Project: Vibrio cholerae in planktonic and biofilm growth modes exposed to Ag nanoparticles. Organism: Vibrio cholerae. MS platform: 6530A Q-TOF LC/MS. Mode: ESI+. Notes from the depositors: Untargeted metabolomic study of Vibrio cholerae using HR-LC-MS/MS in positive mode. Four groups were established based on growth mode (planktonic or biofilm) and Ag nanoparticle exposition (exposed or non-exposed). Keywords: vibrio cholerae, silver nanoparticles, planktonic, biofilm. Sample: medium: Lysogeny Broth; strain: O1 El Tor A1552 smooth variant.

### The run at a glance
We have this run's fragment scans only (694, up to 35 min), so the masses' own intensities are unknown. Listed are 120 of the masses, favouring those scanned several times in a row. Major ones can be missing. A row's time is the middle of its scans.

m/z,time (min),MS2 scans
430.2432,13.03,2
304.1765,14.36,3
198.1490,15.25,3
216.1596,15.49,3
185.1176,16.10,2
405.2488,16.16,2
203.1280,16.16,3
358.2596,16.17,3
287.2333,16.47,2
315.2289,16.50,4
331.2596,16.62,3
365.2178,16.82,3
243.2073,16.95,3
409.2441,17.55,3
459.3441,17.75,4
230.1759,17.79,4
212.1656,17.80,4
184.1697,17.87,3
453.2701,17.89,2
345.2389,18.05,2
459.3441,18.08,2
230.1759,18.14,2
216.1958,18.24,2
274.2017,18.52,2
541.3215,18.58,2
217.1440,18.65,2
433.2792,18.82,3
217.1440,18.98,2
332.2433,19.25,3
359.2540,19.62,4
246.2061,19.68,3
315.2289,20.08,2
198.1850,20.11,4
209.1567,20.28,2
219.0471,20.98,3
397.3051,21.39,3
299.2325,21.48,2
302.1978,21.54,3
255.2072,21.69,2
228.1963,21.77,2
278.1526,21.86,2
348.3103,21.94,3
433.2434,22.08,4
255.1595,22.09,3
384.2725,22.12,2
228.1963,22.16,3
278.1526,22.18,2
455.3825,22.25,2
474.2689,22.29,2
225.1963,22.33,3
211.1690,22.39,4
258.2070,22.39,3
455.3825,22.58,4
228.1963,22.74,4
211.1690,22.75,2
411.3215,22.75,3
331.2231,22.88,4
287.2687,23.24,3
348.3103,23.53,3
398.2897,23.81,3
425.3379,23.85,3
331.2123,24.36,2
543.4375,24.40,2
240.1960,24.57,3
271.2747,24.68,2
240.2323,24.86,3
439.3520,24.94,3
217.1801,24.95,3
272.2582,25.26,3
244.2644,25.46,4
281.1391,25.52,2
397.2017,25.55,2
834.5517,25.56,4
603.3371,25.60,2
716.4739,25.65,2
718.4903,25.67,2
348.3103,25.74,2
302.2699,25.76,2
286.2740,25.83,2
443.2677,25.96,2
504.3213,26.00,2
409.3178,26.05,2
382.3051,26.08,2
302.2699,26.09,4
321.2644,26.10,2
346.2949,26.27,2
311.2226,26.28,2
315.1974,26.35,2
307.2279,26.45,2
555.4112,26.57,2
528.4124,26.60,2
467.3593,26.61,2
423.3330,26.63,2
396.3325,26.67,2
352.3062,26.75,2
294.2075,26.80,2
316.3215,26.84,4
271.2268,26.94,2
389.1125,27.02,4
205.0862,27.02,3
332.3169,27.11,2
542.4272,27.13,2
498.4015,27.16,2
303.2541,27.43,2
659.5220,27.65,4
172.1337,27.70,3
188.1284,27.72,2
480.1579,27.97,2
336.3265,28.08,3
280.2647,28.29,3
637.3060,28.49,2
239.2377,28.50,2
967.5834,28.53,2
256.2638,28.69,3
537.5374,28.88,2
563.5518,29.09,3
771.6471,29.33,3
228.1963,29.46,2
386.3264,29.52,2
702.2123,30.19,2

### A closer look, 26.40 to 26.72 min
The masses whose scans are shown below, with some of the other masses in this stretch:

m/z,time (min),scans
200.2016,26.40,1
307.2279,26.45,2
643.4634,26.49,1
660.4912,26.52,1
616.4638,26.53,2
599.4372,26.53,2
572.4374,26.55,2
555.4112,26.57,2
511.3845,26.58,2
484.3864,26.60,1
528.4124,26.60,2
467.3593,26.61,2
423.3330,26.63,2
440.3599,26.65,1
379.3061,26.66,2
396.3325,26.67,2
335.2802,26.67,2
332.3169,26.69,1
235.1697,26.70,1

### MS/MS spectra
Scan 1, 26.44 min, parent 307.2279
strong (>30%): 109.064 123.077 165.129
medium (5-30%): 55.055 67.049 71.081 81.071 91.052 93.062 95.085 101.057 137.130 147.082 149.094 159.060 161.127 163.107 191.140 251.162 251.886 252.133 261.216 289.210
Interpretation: Ion formula C19H31O3+; adduct and structure open. This scan alone may not settle the call. Some main peaks are unassigned, so the spectrum may be mixed.

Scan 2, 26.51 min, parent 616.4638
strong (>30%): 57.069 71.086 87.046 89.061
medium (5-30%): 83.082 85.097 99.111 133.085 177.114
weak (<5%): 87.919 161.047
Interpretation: C30H66NO11+; most likely C30H62O11 as [M+NH4]+. No structure assigned. Estimated probability 0.95. Class: Organooxygen compounds.
Possible structures for C30H62O11 [M+NH4]+ (probability): CCCCCCCCCCOCCOCCOCCOCCOCCOCCOCCOCCOCCOCCO 0.46; something else 0.54
Peaks: 57.069 C4H9+; 71.086 C5H11+; 89.061 C4H9O2+; 133.085 C6H13O3+

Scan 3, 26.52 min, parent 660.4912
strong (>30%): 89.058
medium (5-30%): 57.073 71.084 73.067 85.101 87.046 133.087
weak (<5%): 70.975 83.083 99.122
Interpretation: Tentatively CCCCCCCCCCOCCOCCOCCOCCOCCOCCOCCOCCOCCOCCOCCO or a related isomer (C32H66O12, [M+NH4]+). Estimated probability 0.59. Class: Organooxygen compounds.
Peaks: 71.084 C5H11+; 85.101 C6H13+; 89.058 C4H9O2+

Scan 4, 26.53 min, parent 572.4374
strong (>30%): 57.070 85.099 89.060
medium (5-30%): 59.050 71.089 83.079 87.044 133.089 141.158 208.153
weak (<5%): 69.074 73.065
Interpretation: Tentatively CCCCCCCCCCOCCOCCOCCOCCOCCOCCOCCOCCOCCO or a related isomer (C28H58O10, [M+NH4]+). Estimated probability 0.51. Class: Organooxygen compounds.
Peaks: 57.070 C4H9+; 59.050 C3H7O+; 85.099 C6H13+; 87.044 C4H7O2+; 89.060 C4H9O2+; 208.153 C9H22NO4+

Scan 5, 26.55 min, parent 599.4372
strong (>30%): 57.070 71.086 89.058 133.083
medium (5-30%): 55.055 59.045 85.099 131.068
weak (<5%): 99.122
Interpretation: Elutes with scan 2, and together they fit one molecule, C30H62O11, as [M+NH4]+ there and [M+H]+ here. So this ion is probably C30H63O11+.
Peaks: 55.055 C4H7+; 57.070 C4H9+; 71.086 C5H11+; 85.099 C6H13+; 89.058 C4H9O2+

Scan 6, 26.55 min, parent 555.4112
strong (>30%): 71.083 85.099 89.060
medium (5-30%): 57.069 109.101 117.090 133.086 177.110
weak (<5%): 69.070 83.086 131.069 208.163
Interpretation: Comes out with scan 4, and the two masses fit one molecule, C28H58O10, as [M+NH4]+ there and [M+H]+ here. Tentatively CCCCCCCCCCOCCOCCOCCOCCOCCOCCOCCOCCOCCO or a related isomer (C28H58O10, [M+H]+). Estimated probability 0.51. Class: Organooxygen compounds.
Peaks: 57.069 C4H9+; 85.099 C6H13+; 89.060 C4H9O2+; 109.101 C8H13+; 117.090 C6H13O2+; 133.086 C6H13O3+; 177.110 C8H17O4+

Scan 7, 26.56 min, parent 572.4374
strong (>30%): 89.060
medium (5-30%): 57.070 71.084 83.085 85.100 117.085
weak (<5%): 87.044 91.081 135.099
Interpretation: Tentatively CCCCCCCCCCOCCOCCOCCOCCOCCOCCOCCOCCOCCO or a related isomer (C28H58O10, [M+NH4]+). Estimated probability 0.50. Class: Organooxygen compounds.
Peaks: 57.070 C4H9+; 71.084 C5H11+; 83.085 C6H11+; 85.100 C6H13+; 87.044 C4H7O2+; 89.060 C4H9O2+

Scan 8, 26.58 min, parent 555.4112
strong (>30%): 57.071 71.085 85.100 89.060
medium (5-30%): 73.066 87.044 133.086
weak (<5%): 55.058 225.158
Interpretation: Comes out with scan 4, and the two masses fit one molecule, C28H58O10, as [M+NH4]+ there and [M+H]+ here. Tentatively CCCCCCCCCCOCCOCCOCCOCCOCCOCCOCCOCCOCCO or a related isomer (C28H58O10, [M+H]+). Estimated probability 0.51. Class: Organooxygen compounds.
Peaks: 57.071 C4H9+; 71.085 C5H11+; 85.100 C6H13+; 87.044 C4H7O2+; 89.060 C4H9O2+; 133.086 C6H13O3+

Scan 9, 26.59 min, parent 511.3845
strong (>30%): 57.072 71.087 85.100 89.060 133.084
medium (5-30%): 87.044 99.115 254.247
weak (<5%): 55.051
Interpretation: Ion formula C26H55O9+; adduct and structure open. This ion alone may not settle the call. Estimated probability 0.97.
Peaks: 71.087 C5H11+; 85.100 C6H13+; 87.044 C4H7O2+; 89.060 C4H9O2+; 99.115 C7H15+

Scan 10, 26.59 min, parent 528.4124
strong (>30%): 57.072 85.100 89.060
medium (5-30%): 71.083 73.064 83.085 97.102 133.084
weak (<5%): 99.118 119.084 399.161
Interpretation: Tentatively CCCCCCCCCCOCCOCCOCCOCCOCCOCCOCCOCCO or a related isomer (C26H54O9, [M+NH4]+). Estimated probability 0.70. Class: Organooxygen compounds.
Peaks: 73.064 C4H9O+; 83.085 C6H11+; 85.100 C6H13+; 89.060 C4H9O2+; 97.102 C7H13+; 99.118 C7H15+; 133.084 C6H13O3+

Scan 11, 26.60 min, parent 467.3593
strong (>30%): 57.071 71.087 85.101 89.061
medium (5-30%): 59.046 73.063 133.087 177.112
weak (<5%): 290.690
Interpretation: Ion formula C24H51O8+; adduct and structure open. Estimated probability 0.99. Class: Organooxygen compounds.
Peaks: 57.071 C4H9+; 71.087 C5H11+; 73.063 C4H9O+; 85.101 C6H13+; 177.112 C8H17O4+

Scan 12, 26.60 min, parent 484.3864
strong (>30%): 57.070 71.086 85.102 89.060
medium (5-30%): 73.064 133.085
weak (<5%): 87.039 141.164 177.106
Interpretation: Tentatively CCCCCCCCCCOCCOCCOCCOCCOCCOCCOCCO or a related isomer (C24H50O8, [M+NH4]+). Estimated probability 0.65. Class: Organooxygen compounds.
Peaks: 57.070 C4H9+; 71.086 C5H11+; 73.064 C4H9O+; 85.102 C6H13+; 89.060 C4H9O2+; 133.085 C6H13O3+

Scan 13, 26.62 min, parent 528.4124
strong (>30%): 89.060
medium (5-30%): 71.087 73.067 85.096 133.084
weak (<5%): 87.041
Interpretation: Tentatively CCCCCCCCCCOCCOCCOCCOCCOCCOCCOCCOCCO or a related isomer (C26H54O9, [M+NH4]+). Estimated probability 0.67. Class: Organooxygen compounds.
Peaks: 89.060 C4H9O2+; 133.084 C6H13O3+

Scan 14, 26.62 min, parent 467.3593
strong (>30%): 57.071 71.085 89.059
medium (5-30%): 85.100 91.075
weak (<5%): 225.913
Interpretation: Appears at about the same time as scan 12, and together they fit one molecule, C24H50O8, as [M+NH4]+ there and [M+H]+ here. Tentatively CCCCCCCCCCOCCOCCOCCOCCOCCOCCOCCO or a related isomer (C24H50O8, [M+H]+). Estimated probability 0.53. Class: Organooxygen compounds.
Peaks: 57.071 C4H9+; 71.085 C5H11+; 85.100 C6H13+; 89.059 C4H9O2+; 91.075 C4H11O2+

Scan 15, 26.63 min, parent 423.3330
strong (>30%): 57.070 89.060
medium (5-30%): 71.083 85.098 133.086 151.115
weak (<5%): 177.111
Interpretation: Tentatively CCCCCCCCCCOCCOCCOCCOCCOCCOCCO or a related isomer (C22H46O7, [M+H]+). Estimated probability 0.59. Class: Organooxygen compounds.
Peaks: 57.070 C4H9+; 89.060 C4H9O2+; 133.086 C6H13O3+

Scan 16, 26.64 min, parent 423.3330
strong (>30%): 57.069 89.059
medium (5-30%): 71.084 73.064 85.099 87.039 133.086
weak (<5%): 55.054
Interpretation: Tentatively CCCCCCCCCCOCCOCCOCCOCCOCCOCCO or a related isomer (C22H46O7, [M+H]+). Estimated probability 0.59. Class: Organooxygen compounds.
Peaks: 57.069 C4H9+; 71.084 C5H11+; 73.064 C4H9O+; 89.059 C4H9O2+; 133.086 C6H13O3+

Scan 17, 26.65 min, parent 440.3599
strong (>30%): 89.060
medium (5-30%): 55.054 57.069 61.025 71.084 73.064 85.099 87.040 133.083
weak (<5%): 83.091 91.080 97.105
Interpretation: Appears at about the same time as scan 15, and the two masses fit one molecule, C22H46O7, as [M+H]+ there and [M+NH4]+ here. Tentatively CCCCCCCCCCOCCOCCOCCOCCOCCOCCO or a related isomer (C22H46O7, [M+NH4]+). Estimated probability 0.60. Class: Organooxygen compounds.
Peaks: 55.054 C4H7+; 57.069 C4H9+; 71.084 C5H11+; 73.064 C4H9O+; 85.099 C6H13+; 89.060 C4H9O2+

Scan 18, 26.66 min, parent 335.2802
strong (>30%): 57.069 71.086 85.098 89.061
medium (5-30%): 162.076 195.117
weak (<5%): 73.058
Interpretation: Tentatively 2-[2-[2-(2-decoxyethoxy)ethoxy]ethoxy]ethanol, CCCCCCCCCCOCCOCCOCCOCCO or a related isomer (C18H38O5, [M+H]+). Estimated probability 0.67. Class: Organooxygen compounds.
Peaks: 57.069 C4H9+; 71.086 C5H11+

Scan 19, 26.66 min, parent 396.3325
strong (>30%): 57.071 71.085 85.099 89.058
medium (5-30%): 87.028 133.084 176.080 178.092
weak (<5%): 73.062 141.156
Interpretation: Tentatively 2-[2-[2-[2-(2-decoxyethoxy)ethoxy]ethoxy]ethoxy]ethanol, CCCCCCCCCCOCCOCCOCCOCCOCCO or a related isomer (C20H42O6, [M+NH4]+). Estimated probability 0.62. Class: Organooxygen compounds.
Peaks: 57.071 C4H9+; 71.085 C5H11+; 89.058 C4H9O2+; 133.084 C6H13O3+

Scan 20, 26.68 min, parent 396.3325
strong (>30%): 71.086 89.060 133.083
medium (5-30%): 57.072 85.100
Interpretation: C20H46NO6+; most likely C20H42O6 as [M+NH4]+. No structure assigned. Estimated probability 0.95. Class: Organooxygen compounds.
Possible structures for C20H42O6 [M+NH4]+ (probability): 2-[2-[2-[2-(2-decoxyethoxy)ethoxy]ethoxy]ethoxy]ethanol, CCCCCCCCCCOCCOCCOCCOCCOCCO 0.14; CCCCCCCCC(C)OCCOCCOCCOCCOCCO 0.13; CCCCCCC(C)CCOCCOCCOCCOCCOCCO 0.04; CCCCCCCC(CC)OCCOCCOCCOCCOCCO 0.03; something else 0.66
Peaks: 71.086 C5H11+; 85.100 C6H13+; 89.060 C4H9O2+

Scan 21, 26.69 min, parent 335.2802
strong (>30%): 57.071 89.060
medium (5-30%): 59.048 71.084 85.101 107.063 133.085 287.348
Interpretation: Tentatively 2-[2-[2-(2-decoxyethoxy)ethoxy]ethoxy]ethanol, CCCCCCCCCCOCCOCCOCCOCCO or a related isomer (C18H38O5, [M+H]+). Estimated probability 0.68. Class: Organooxygen compounds.
Peaks: 59.048 C3H7O+; 71.084 C5H11+; 85.101 C6H13+

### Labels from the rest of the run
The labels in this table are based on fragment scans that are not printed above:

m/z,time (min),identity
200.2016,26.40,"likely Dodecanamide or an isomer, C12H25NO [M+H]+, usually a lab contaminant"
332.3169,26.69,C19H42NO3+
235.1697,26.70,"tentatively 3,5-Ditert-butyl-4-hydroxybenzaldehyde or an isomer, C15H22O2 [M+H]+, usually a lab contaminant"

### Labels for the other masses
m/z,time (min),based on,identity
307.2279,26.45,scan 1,probably C19H31O3+ (the spectrum may be mixed)
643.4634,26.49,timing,"probably [M+H]+ of the molecule that gives 660.4912 (tentatively CCCCCCCCCCOCCOCCOCCOCCOCCOCCOCCOCCOCCOCCOCCO or an isomer), usually a lab contaminant"
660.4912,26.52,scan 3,"tentatively CCCCCCCCCCOCCOCCOCCOCCOCCOCCOCCOCCOCCOCCOCCO or an isomer, C32H66O12 [M+NH4]+, usually a lab contaminant"
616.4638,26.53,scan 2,"probably C30H62O11 [M+NH4]+, in a PEG-type series, so probably a contaminant"
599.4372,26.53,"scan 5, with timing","probably [M+H]+ of the molecule that gives 616.4638 (C30H62O11), in a PEG-type series, so probably a contaminant"
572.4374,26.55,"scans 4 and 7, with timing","probably [M+NH4]+ of the molecule that gives 555.4112 (tentatively CCCCCCCCCCOCCOCCOCCOCCOCCOCCOCCOCCOCCO or an isomer), usually a lab contaminant"
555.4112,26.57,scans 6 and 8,"tentatively CCCCCCCCCCOCCOCCOCCOCCOCCOCCOCCOCCOCCO or an isomer, C28H58O10 [M+H]+, usually a lab contaminant"
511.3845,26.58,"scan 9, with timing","probably [M+H]+ of the molecule that gives 528.4124 (tentatively CCCCCCCCCCOCCOCCOCCOCCOCCOCCOCCOCCO or an isomer), usually a lab contaminant"
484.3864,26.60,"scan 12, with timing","probably [M+NH4]+ of the molecule that gives 467.3593 (tentatively CCCCCCCCCCOCCOCCOCCOCCOCCOCCOCCO or an isomer), usually a lab contaminant"
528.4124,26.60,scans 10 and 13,"tentatively CCCCCCCCCCOCCOCCOCCOCCOCCOCCOCCOCCO or an isomer, C26H54O9 [M+NH4]+, usually a lab contaminant"
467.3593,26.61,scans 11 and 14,"tentatively CCCCCCCCCCOCCOCCOCCOCCOCCOCCOCCO or an isomer, C24H50O8 [M+H]+, usually a lab contaminant"
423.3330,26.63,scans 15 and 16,"tentatively CCCCCCCCCCOCCOCCOCCOCCOCCOCCO or an isomer, C22H46O7 [M+H]+, usually a lab contaminant"
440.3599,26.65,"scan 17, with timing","probably [M+NH4]+ of the molecule that gives 423.3330 (tentatively CCCCCCCCCCOCCOCCOCCOCCOCCOCCO or an isomer), usually a lab contaminant"
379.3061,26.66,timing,"probably [M+H]+ of the molecule that gives 396.3325 (C20H42O6), usually a lab contaminant"
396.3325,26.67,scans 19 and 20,"tentatively 2-[2-[2-[2-(2-decoxyethoxy)ethoxy]ethoxy]ethoxy]ethanol or an isomer, C20H42O6 [M+NH4]+, usually a lab contaminant"
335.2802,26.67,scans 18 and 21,"tentatively 2-[2-[2-(2-decoxyethoxy)ethoxy]ethoxy]ethanol or an isomer, C18H38O5 [M+H]+, usually a lab contaminant"

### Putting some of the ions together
- At 26.52 min, 2 masses probably come from one molecule, tentatively CCCCCCCCCCOCCOCCOCCOCCOCCOCCOCCOCCOCCOCCOCCO or an isomer (C32H66O12), usually a lab contaminant: 660.4912 [M+NH4]+ and 643.4634 [M+H]+.
- At 26.53 min, 2 masses probably come from one molecule, C30H62O11, in a PEG-type series, so probably a contaminant: 616.4638 [M+NH4]+ and 599.4372 [M+H]+.
- At 26.57 min, 2 masses probably come from one molecule, tentatively CCCCCCCCCCOCCOCCOCCOCCOCCOCCOCCOCCOCCO or an isomer (C28H58O10), usually a lab contaminant: 555.4112 [M+H]+ and 572.4374 [M+NH4]+.
- At 26.60 min, 2 masses probably come from one molecule, tentatively CCCCCCCCCCOCCOCCOCCOCCOCCOCCOCCOCCO or an isomer (C26H54O9), usually a lab contaminant: 528.4124 [M+NH4]+ and 511.3845 [M+H]+.
- At 26.61 min, 2 masses probably come from one molecule, tentatively CCCCCCCCCCOCCOCCOCCOCCOCCOCCOCCO or an isomer (C24H50O8), usually a lab contaminant: 467.3593 [M+H]+ and 484.3864 [M+NH4]+.
- At 26.63 min, 2 masses probably come from one molecule, tentatively CCCCCCCCCCOCCOCCOCCOCCOCCOCCO or an isomer (C22H46O7), usually a lab contaminant: 423.3330 [M+H]+ and 440.3599 [M+NH4]+.
- At 26.67 min, 2 masses probably come from one molecule, tentatively 2-[2-[2-[2-(2-decoxyethoxy)ethoxy]ethoxy]ethoxy]ethanol or an isomer (C20H42O6), usually a lab contaminant: 396.3325 [M+NH4]+ and 379.3061 [M+H]+.